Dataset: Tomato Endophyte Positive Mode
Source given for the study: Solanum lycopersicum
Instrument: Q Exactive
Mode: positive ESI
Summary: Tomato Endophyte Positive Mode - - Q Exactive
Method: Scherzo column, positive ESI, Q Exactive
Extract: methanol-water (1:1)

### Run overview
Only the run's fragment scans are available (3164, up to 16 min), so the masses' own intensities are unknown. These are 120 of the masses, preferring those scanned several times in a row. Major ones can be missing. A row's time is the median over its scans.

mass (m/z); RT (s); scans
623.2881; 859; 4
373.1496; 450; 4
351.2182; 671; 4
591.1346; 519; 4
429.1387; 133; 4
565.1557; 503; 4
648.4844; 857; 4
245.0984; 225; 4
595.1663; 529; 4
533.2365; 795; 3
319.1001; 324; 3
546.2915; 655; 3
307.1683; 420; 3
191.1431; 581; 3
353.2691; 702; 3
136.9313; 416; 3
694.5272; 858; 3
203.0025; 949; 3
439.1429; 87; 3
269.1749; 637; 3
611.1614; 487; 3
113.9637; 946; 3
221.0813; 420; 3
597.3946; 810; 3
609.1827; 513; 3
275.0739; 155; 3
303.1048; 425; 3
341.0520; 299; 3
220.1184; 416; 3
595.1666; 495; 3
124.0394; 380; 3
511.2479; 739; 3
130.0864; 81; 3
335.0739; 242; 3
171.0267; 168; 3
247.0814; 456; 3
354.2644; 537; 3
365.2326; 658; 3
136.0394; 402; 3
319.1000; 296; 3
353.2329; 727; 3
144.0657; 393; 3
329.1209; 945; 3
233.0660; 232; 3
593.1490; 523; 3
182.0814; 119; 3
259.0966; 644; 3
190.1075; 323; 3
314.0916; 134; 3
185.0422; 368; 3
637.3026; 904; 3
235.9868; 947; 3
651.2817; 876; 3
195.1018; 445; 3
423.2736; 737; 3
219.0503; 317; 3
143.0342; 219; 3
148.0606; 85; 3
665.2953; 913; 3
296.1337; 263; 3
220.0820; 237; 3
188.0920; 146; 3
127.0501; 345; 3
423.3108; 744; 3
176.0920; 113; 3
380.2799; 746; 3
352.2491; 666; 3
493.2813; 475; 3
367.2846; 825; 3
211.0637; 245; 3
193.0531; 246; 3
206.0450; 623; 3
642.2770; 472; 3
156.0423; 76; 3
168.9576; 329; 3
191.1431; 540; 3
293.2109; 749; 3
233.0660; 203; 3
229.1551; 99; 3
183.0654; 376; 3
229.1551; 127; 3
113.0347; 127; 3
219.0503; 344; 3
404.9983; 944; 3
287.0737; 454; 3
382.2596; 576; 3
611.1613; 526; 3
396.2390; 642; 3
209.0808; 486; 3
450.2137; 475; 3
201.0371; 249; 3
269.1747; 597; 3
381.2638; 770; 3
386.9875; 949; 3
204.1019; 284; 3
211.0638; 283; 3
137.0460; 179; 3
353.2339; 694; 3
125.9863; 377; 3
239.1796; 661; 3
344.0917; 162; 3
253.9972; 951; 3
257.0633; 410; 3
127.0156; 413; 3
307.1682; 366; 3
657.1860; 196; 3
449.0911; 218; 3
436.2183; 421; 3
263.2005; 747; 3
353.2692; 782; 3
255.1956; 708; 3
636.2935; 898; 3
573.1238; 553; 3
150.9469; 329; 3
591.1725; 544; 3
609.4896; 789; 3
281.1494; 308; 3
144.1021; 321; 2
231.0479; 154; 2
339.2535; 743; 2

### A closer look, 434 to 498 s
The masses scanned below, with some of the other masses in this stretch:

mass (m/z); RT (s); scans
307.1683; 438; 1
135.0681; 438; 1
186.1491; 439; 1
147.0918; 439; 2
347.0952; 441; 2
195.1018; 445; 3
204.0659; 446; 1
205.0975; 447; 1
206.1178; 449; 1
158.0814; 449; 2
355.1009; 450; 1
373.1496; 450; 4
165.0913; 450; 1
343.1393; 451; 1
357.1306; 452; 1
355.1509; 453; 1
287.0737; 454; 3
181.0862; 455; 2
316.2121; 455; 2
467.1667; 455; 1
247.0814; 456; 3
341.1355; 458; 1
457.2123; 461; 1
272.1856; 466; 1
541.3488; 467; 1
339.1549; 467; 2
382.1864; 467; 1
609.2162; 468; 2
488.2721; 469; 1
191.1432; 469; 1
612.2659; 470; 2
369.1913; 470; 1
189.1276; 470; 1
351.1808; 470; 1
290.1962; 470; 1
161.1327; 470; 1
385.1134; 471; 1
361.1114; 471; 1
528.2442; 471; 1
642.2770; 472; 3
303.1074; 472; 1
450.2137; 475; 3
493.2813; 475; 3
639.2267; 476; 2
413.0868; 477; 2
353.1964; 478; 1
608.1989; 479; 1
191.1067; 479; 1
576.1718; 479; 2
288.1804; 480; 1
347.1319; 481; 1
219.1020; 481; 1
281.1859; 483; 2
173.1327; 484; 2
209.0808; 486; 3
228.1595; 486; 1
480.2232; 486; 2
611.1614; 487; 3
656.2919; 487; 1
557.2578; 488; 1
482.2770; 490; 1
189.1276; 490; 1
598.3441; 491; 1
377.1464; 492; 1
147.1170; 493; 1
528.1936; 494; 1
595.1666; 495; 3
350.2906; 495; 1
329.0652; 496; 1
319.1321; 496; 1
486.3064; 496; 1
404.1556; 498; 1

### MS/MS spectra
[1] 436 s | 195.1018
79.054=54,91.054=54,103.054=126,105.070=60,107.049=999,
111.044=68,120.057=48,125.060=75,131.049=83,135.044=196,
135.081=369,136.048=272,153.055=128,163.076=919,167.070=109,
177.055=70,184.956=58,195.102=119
Composition C11H15O3+; not identified further. (p = 1.00).
Peak assignments: 79.054 = C6H7+ | 91.054 = C7H7+ | 103.054 = C8H7+ | 105.070 = C8H9+ | 107.049 = C7H7O+ | 111.044 = C6H7O2+ | 125.060 = C7H9O2+ | 131.049 = C9H7O+ | 135.044 = C8H7O2+ | 135.081 = C9H11O+ | 153.055 = C8H9O3+ | 163.076 = C10H11O2+ | 167.070 = C9H11O3+ | 195.102 = precursor

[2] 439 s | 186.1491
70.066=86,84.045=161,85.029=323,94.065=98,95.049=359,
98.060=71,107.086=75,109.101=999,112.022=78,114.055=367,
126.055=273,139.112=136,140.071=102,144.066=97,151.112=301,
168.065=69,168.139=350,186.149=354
Composition C10H20NO2+; not identified further. (p = 1.00).
Peak assignments: 70.066 = C4H8N+ | 84.045 = C4H6NO+ | 85.029 = C4H5O2+ | 94.065 = C6H8N+ | 95.049 = C6H7O+ | 98.060 = C5H8NO+ | 107.086 = C8H11+ | 109.101 = C8H13+ | 114.055 = C5H8NO2+ | 139.112 = C9H15O+ | 151.112 = C10H15O+ | 168.139 = C10H18NO+ | 186.149 = precursor

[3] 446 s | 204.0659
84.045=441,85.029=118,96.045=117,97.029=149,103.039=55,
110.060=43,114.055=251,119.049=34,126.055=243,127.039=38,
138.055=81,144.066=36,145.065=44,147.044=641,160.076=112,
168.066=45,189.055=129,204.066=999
Ion formula probably C11H10NO3+. (p = 0.82).
Peak assignments: 84.045 = C4H6NO+ | 85.029 = C4H5O2+ | 96.045 = C5H6NO+ | 97.029 = C5H5O2+ | 119.049 = C8H7O+ | 127.039 = C6H7O3+ | 138.055 = C7H8NO2+ | 145.065 = C10H9O+ | 147.044 = C9H7O2+ | 160.076 = C10H10NO+ | 204.066 = precursor

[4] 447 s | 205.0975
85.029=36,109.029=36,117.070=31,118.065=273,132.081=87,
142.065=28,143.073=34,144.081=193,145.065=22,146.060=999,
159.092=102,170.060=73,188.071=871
C11H12N2O2, seen as [M+H]+. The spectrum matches Tryptophan, NC(Cc1c[nH]c2ccccc12)C(=O)O (MSI level 2). Class: Organoheterocyclic compounds / Indoles and derivatives.
Peak assignments: 117.070 = C9H9+ | 118.065 = C8H8N+ | 132.081 = C9H10N+ | 142.065 = C10H8N+ | 144.081 = C10H10N+ | 146.060 = C9H8NO+ | 159.092 = C10H11N2+ tryptophan immonium | 170.060 = C11H8NO+ | 188.071 = C11H10NO2+

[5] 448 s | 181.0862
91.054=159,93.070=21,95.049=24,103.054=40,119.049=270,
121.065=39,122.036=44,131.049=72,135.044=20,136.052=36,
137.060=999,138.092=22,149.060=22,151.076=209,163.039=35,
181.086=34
Composition C10H13O3+; not identified further. (p = 1.00). Class: Phenols.
Peak assignments: 91.054 = C7H7+ | 119.049 = C8H7O+ | 131.049 = C9H7O+ | 137.060 = C8H9O2+ | 151.076 = C9H11O2+ | 181.086 = precursor
Candidates, with the chance of each: COc1cc(CCC=O)ccc1O as [M+H]+, p=5% | 1-(4-hydroxy-3-methoxyphenyl)propane-1,3-diol, COc1cc(C(O)CCO)ccc1O as [M+H-H2O]+, p=5% | something else, p=90%

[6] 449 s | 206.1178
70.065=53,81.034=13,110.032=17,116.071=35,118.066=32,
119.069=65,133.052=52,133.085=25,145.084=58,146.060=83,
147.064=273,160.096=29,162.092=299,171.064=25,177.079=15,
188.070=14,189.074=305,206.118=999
Ion formula probably C12H16NO2+.

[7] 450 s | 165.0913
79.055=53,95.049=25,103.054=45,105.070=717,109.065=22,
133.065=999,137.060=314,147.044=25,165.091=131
Composition C10H13O2+; not identified further. (p = 1.00). Class: Phenols.
Peak assignments: 79.055 = C6H7+ | 103.054 = C8H7+ | 105.070 = C8H9+ | 133.065 = C9H9O+ | 137.060 = C8H9O2+ | 165.091 = precursor

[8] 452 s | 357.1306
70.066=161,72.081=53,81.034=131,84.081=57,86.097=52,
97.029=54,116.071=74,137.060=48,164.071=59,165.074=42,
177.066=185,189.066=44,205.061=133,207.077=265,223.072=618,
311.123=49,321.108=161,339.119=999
Mass differences fit H2O to 339.119, C6H12O6 to 177.066. Formula candidates: C15H21N2O8+ 0.60. The first would be C15H20N2O8 as [M+H]+. If C15H21N2O8+: fragment formulas: 339.119 C15H19N2O7+, 321.108 C15H17N2O6+, 311.123 C14H19N2O6+, 223.072 C10H11N2O4+, 207.077 C10H11N2O3+, 205.061 C10H9N2O3+, 189.066 C10H9N2O2+, 177.066 C9H9N2O2+, 164.071 C9H10NO2+, 137.060 C8H9O2+, 116.071 C5H10NO2+, 97.029 C5H5O2+, 86.097 C5H12N+, 84.081 C5H10N+, 81.034 C5H5O+, 72.081 C4H10N+, 70.066 C4H8N+. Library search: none.

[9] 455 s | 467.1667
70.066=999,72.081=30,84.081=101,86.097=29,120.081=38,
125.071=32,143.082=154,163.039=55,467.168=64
Formula candidates: C21H27N2O10+ 0.69. The first would be C21H26N2O10 as [M+H]+. If C21H27N2O10+: peaks explained: 163.039 C9H7O3+, 143.082 C6H11N2O2+, 84.081 C5H10N+, 70.066 C4H8N+. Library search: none.

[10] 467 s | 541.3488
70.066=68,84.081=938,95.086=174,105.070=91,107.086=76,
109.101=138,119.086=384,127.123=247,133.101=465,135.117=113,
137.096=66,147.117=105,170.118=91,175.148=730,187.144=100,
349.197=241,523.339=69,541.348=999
C28H49N2O8+; most likely C28H48N2O8 as [M+H]+. No structure assigned. (p = 0.87).
Peak assignments: 70.066 = C4H8N+ | 84.081 = C5H10N+ | 95.086 = C7H11+ | 105.070 = C8H9+ | 107.086 = C8H11+ | 109.101 = C8H13+ | 119.086 = C9H11+ | 127.123 = C7H15N2+ | 133.101 = C10H13+ | 135.117 = C10H15+ | 137.096 = C9H13O+ | 147.117 = C11H15+ | 170.118 = C9H16NO2+ | 175.148 = C13H19+ | 187.144 = C9H19N2O2+ | 349.197 = C15H29N2O7+ | 523.339 = C28H47N2O7+ | 541.348 = precursor

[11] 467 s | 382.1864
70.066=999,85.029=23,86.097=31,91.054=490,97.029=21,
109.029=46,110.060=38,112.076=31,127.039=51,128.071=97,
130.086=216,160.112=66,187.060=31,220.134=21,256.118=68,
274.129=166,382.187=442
C19H28NO7+; most likely C19H27NO7 as [M+H]+. No structure assigned. (p = 0.85).
Peak assignments: 70.066 = C4H8N+ | 91.054 = C7H7+ | 109.029 = C6H5O2+ | 127.039 = C6H7O3+ | 128.071 = C6H10NO2+ | 130.086 = C6H12NO2+ | 160.112 = C11H14N+ | 256.118 = C12H18NO5+ | 274.129 = C12H20NO6+ | 382.187 = precursor
Candidates for C19H27NO7 [M+H]+, with the chance of each: O=C(CC1CCCN1)OCC1OC(OCc2ccccc2)C(O)C(O)C1O (in silico), p=14% | something else, p=86%

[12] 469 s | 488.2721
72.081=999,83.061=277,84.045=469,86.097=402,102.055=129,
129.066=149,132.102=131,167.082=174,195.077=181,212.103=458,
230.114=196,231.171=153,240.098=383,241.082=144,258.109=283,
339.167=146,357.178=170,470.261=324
C21H38N5O8+; most likely C21H37N5O8 as [M+H]+. No structure assigned. (p = 0.98).
Peak assignments: 72.081 = C4H10N+ | 83.061 = C4H7N2+ | 84.045 = C4H6NO+ | 86.097 = C5H12N+ | 102.055 = C4H8NO2+ | 129.066 = C5H9N2O2+ | 132.102 = C6H14NO2+ | 167.082 = C8H11N2O2+ | 195.077 = C9H11N2O3+ | 212.103 = C9H14N3O3+ | 230.114 = C9H16N3O4+ | 231.171 = C11H23N2O3+ | 240.098 = C10H14N3O4+ | 241.082 = C10H13N2O5+ | 258.109 = C10H16N3O5+ | 339.167 = C15H23N4O5+ | 357.178 = C15H25N4O6+ | 470.261 = C21H36N5O7+

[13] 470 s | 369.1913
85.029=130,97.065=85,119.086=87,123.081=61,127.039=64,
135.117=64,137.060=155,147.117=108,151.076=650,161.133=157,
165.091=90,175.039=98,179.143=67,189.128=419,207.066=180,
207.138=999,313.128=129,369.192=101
Composition C19H29O7+; not identified further. (p = 0.99).
Peak assignments: 85.029 = C4H5O2+ | 97.065 = C6H9O+ | 119.086 = C9H11+ | 123.081 = C8H11O+ | 127.039 = C6H7O3+ | 135.117 = C10H15+ | 137.060 = C8H9O2+ | 147.117 = C11H15+ | 151.076 = C9H11O2+ | 161.133 = C12H17+ | 165.091 = C10H13O2+ | 175.039 = C10H7O3+ | 179.143 = C12H19O+ | 189.128 = C13H17O+ | 207.066 = C11H11O4+ | 207.138 = C13H19O2+ | 313.128 = C15H21O7+ | 369.192 = precursor

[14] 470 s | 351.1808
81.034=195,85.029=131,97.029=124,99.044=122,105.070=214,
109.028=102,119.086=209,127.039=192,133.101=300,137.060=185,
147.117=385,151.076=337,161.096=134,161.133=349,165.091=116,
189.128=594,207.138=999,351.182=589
Ion formula probably C19H27O6+. (p = 0.63).
Peak assignments: 81.034 = C5H5O+ | 85.029 = C4H5O2+ | 97.029 = C5H5O2+ | 99.044 = C5H7O2+ | 105.070 = C8H9+ | 109.028 = C6H5O2+ | 119.086 = C9H11+ | 127.039 = C6H7O3+ | 133.101 = C10H13+ | 137.060 = C8H9O2+ | 147.117 = C11H15+ | 151.076 = C9H11O2+ | 161.096 = C11H13O+ | 161.133 = C12H17+ | 165.091 = C10H13O2+ | 189.128 = C13H17O+ | 207.138 = C13H19O2+ | 351.182 = precursor

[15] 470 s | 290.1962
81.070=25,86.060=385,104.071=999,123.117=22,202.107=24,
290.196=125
C14H28NO5+; most likely C14H27NO5 as [M+H]+. No structure assigned. (p = 0.71).
Peak assignments: 86.060 = C4H8NO+ | 104.071 = C4H10NO2+ | 290.196 = precursor

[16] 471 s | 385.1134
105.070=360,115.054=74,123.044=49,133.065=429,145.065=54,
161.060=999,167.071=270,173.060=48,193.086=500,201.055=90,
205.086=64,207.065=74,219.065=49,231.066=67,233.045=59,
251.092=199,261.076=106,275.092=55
Composition C17H21O10+; not identified further. (p = 0.99).
Peak assignments: 105.070 = C8H9+ | 115.054 = C9H7+ | 123.044 = C7H7O2+ | 133.065 = C9H9O+ | 145.065 = C10H9O+ | 161.060 = C10H9O2+ | 167.071 = C9H11O3+ | 173.060 = C11H9O2+ | 193.086 = C11H13O3+ | 201.055 = C12H9O3+ | 205.086 = C12H13O3+ | 207.065 = C11H11O4+ | 219.065 = C12H11O4+ | 231.066 = C13H11O4+ | 233.045 = C12H9O5+ | 251.092 = C13H15O5+ | 261.076 = C14H13O5+ | 275.092 = C15H15O5+

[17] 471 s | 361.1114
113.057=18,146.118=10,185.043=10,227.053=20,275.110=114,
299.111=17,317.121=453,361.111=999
C13H22NaO10+; most likely C13H22O10 as [M+Na]+. No structure assigned. (p = 0.96).
Peak assignments: 227.053 = C8H12NaO6+ | 275.110 = C10H20NaO7+ | 317.121 = C12H22NaO8+ | 361.111 = precursor

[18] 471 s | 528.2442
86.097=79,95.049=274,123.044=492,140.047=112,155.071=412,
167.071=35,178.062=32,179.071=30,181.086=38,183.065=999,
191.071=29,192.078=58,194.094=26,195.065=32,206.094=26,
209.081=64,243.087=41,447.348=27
C25H38NO11+; most likely C25H34O11 as [M+NH4]+. No structure assigned. (p = 1.00).
Peak assignments: 95.049 = C6H7O+ | 123.044 = C7H7O2+ | 140.047 = C7H8O3+• | 155.071 = C8H11O3+ | 183.065 = C9H11O4+ | 209.081 = C11H13O4+ | 243.087 = C11H15O6+

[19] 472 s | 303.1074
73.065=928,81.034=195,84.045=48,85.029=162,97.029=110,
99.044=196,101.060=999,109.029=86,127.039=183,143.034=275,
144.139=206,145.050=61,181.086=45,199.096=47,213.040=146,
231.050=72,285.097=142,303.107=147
Composition C13H19O8+; not identified further. (p = 0.95).
Peak assignments: 73.065 = C4H9O+ | 81.034 = C5H5O+ | 85.029 = C4H5O2+ | 97.029 = C5H5O2+ | 99.044 = C5H7O2+ | 101.060 = C5H9O2+ | 109.029 = C6H5O2+ | 127.039 = C6H7O3+ | 143.034 = C6H7O4+ | 145.050 = C6H9O4+ | 181.086 = C10H13O3+ | 199.096 = C10H15O4+ | 213.040 = C9H9O6+ | 231.050 = C9H11O7+ | 285.097 = C13H17O7+ | 303.107 = precursor

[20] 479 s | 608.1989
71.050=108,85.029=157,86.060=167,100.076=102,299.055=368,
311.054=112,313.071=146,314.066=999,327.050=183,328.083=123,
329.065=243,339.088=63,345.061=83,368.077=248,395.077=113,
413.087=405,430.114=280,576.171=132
C28H34NO14+; most likely C28H33NO14 as [M+H]+. No structure assigned. A better scan would help confirm this. (p = 0.86).
Peak assignments: 71.050 = C4H7O+ | 85.029 = C4H5O2+ | 86.060 = C4H8NO+ | 100.076 = C5H10NO+ | 299.055 = C16H11O6+ | 311.054 = C17H11O6+ | 313.071 = C17H13O6+ | 314.066 = C16H12NO6+ | 327.050 = C17H11O7+ | 328.083 = C17H14NO6+ | 329.065 = C17H13O7+ | 339.088 = C19H15O6+ | 345.061 = C17H13O8+ | 368.077 = C19H14NO7+ | 413.087 = C21H17O9+ | 430.114 = C21H20NO9+ | 576.171 = C27H30NO13+

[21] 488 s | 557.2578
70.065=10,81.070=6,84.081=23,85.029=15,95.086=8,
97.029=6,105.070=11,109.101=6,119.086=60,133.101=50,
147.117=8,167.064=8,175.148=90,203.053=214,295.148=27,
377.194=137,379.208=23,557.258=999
Mass differences fit C6H12O6 to 377.194. By mass alone: 133.101 C10H13+, 119.086 C9H11+, 105.070 C8H9+, 85.029 C4H5O2+, 84.081 C5H10N+. No confident formula. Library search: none.

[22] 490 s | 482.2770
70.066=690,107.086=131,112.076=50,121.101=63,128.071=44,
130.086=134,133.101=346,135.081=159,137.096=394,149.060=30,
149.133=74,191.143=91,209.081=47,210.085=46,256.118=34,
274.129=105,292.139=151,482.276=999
Ion formula probably C25H40NO8+. (p = 0.63).
Peak assignments: 70.066 = C4H8N+ | 107.086 = C8H11+ | 112.076 = C6H10NO+ | 121.101 = C9H13+ | 128.071 = C6H10NO2+ | 130.086 = C6H12NO2+ | 133.101 = C10H13+ | 135.081 = C9H11O+ | 137.096 = C9H13O+ | 149.060 = C9H9O2+ | 149.133 = C11H17+ | 191.143 = C13H19O+ | 209.081 = C11H13O4+ | 256.118 = C12H18NO5+ | 274.129 = C12H20NO6+ | 292.139 = C12H22NO7+ | 482.276 = precursor

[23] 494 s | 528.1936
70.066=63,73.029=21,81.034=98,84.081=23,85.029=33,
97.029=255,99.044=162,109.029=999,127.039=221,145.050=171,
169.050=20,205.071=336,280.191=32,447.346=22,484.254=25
Tentatively CC(=O)OCC1OC(OC2(COC(C)=O)OC(CO)C(O)C2O)C(OC(C)=O)C(OC(C)=O)C1O or a related isomer (C20H30O15, [M+NH4]+). (p = 0.51). Class: Carboxylic acids and derivatives.
Peak assignments: 81.034 = C5H5O+ | 97.029 = C5H5O2+ | 99.044 = C5H7O2+ | 109.029 = C6H5O2+ | 127.039 = C6H7O3+ | 145.050 = C6H9O4+ | 205.071 = C8H13O6+
Candidates for C20H30O15 [M+NH4]+, with the chance of each: CC(=O)OCC1OC(OC2(COC(C)=O)OC(CO)C(O)C2O)C(OC(C)=O)C(OC(C)=O)C1O, p=22% | CC(=O)OC1C(OC2(CO)OC(CO)C(OC(C)=O)C2OC(C)=O)OC(CO)C(O)C1OC(C)=O, p=5% | CC(=O)OCC1OC(OC2OC(COC(C)=O)C(OC(C)=O)C(OC(C)=O)C2O)C(O)C(O)C1O, p=4% | something else, p=69%

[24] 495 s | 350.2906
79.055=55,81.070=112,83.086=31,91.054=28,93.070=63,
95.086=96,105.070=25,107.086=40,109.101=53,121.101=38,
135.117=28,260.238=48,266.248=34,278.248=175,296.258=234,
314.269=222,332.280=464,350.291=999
C18H40NO5+; most likely C18H39NO5 as [M+H]+. No structure assigned. (p = 0.98).
Peak assignments: 79.055 = C6H7+ | 81.070 = C6H9+ | 83.086 = C6H11+ | 91.054 = C7H7+ | 93.070 = C7H9+ | 95.086 = C7H11+ | 105.070 = C8H9+ | 107.086 = C8H11+ | 109.101 = C8H13+ | 121.101 = C9H13+ | 135.117 = C10H15+ | 260.238 = C18H30N+ | 266.248 = C17H32NO+ | 278.248 = C18H32NO+ | 296.258 = C18H34NO2+ | 314.269 = C18H36NO3+ | 332.280 = C18H38NO4+ | 350.291 = precursor

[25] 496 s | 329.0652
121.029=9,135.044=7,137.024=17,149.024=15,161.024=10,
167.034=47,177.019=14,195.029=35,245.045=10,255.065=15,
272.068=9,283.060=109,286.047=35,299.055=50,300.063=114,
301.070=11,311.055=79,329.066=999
Composition C17H13O7+; not identified further. (p = 0.98).
Peak assignments: 121.029 = C7H5O2+ | 135.044 = C8H7O2+ | 137.024 = C7H5O3+ | 149.024 = C8H5O3+ | 161.024 = C9H5O3+ | 167.034 = C8H7O4+ | 177.019 = C9H5O4+ | 195.029 = C9H7O5+ | 245.045 = C13H9O5+ | 255.065 = C15H11O4+ | 283.060 = C16H11O5+ | 286.047 = C15H10O6+• | 299.055 = C16H11O6+ | 300.063 = C16H12O6+• | 301.070 = C16H13O6+ | 311.055 = C17H11O6+ | 329.066 = precursor

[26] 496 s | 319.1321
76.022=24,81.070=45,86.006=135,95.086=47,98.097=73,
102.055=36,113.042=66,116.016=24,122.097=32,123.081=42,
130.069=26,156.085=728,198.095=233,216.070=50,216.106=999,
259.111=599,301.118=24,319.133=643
C13H23N2O5S+; most likely C13H22N2O5S as [M+H]+. No structure assigned. (p = 0.96). Class: Carboxylic acids and derivatives.
Peak assignments: 81.070 = C6H9+ | 86.006 = C3H4NS+ | 95.086 = C7H11+ | 98.097 = C6H12N+ | 113.042 = C6H9S+ | 123.081 = C8H11O+ | 156.085 = C8H14NS+ | 198.095 = C10H16NOS+ | 216.106 = C10H18NO2S+ | 259.111 = C11H19N2O3S+ | 319.133 = precursor

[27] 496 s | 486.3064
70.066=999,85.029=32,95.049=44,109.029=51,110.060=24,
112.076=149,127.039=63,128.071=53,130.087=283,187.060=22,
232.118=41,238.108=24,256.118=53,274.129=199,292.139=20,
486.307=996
Composition C25H44NO8+; not identified further. (p = 0.95).
Peak assignments: 70.066 = C4H8N+ | 95.049 = C6H7O+ | 109.029 = C6H5O2+ | 112.076 = C6H10NO+ | 127.039 = C6H7O3+ | 128.071 = C6H10NO2+ | 130.087 = C6H12NO2+ | 232.118 = C10H18NO5+ | 256.118 = C12H18NO5+ | 274.129 = C12H20NO6+ | 486.307 = precursor

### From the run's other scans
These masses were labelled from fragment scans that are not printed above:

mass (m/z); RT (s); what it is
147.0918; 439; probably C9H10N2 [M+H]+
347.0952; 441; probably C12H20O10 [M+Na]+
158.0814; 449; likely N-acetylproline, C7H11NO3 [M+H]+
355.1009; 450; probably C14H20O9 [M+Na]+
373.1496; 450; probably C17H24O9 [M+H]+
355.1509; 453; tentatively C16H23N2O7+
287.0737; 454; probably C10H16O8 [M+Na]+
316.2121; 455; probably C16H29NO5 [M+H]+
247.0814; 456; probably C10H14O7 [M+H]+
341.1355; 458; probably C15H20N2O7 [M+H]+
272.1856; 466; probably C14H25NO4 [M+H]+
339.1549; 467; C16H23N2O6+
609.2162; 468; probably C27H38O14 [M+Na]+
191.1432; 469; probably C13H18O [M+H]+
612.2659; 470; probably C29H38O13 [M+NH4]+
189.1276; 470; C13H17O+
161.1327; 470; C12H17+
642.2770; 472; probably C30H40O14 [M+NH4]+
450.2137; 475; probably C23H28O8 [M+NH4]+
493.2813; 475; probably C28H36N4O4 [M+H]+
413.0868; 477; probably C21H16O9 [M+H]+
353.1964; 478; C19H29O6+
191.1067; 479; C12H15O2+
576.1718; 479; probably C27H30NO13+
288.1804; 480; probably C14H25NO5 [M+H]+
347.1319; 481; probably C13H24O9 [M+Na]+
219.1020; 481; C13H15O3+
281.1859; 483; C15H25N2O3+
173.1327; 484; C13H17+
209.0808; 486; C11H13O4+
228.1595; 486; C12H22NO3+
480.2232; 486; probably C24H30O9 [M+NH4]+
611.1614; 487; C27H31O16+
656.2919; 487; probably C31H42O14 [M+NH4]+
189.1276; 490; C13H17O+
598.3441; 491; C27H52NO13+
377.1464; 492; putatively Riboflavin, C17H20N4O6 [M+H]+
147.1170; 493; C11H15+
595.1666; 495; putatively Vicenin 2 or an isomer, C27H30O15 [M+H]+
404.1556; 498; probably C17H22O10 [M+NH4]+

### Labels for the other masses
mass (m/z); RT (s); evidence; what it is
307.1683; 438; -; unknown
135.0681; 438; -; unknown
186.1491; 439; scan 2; C10H20NO2+
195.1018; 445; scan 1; C11H15O3+
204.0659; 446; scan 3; tentatively C11H10NO3+
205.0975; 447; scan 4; putatively Tryptophan, C11H12N2O2 [M+H]+
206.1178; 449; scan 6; tentatively C12H16NO2+
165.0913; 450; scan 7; C10H13O2+
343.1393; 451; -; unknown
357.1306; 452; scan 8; unknown
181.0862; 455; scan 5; C10H13O3+
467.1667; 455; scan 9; unknown
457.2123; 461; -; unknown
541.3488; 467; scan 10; probably C28H48N2O8 [M+H]+
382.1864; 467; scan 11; probably C19H27NO7 [M+H]+
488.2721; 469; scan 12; probably C21H37N5O8 [M+H]+
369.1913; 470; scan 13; C19H29O7+
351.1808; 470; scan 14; tentatively C19H27O6+
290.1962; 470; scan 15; probably C14H27NO5 [M+H]+
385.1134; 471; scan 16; C17H21O10+
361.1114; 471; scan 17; probably C13H22O10 [M+Na]+
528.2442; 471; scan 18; probably C25H34O11 [M+NH4]+
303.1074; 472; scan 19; C13H19O8+
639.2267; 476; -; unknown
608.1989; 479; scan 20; probably C28H33NO14 [M+H]+
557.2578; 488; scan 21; unknown
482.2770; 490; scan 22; tentatively C25H40NO8+
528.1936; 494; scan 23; tentatively CC(=O)OCC1OC(OC2(COC(C)=O)OC(CO)C(O)C2O)C(OC(C)=O)C(OC(C)=O)C1O or an isomer, C20H30O15 [M+NH4]+
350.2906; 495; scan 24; probably C18H39NO5 [M+H]+
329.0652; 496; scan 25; C17H13O7+
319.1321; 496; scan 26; probably C13H22N2O5S [M+H]+
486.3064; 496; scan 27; C25H44NO8+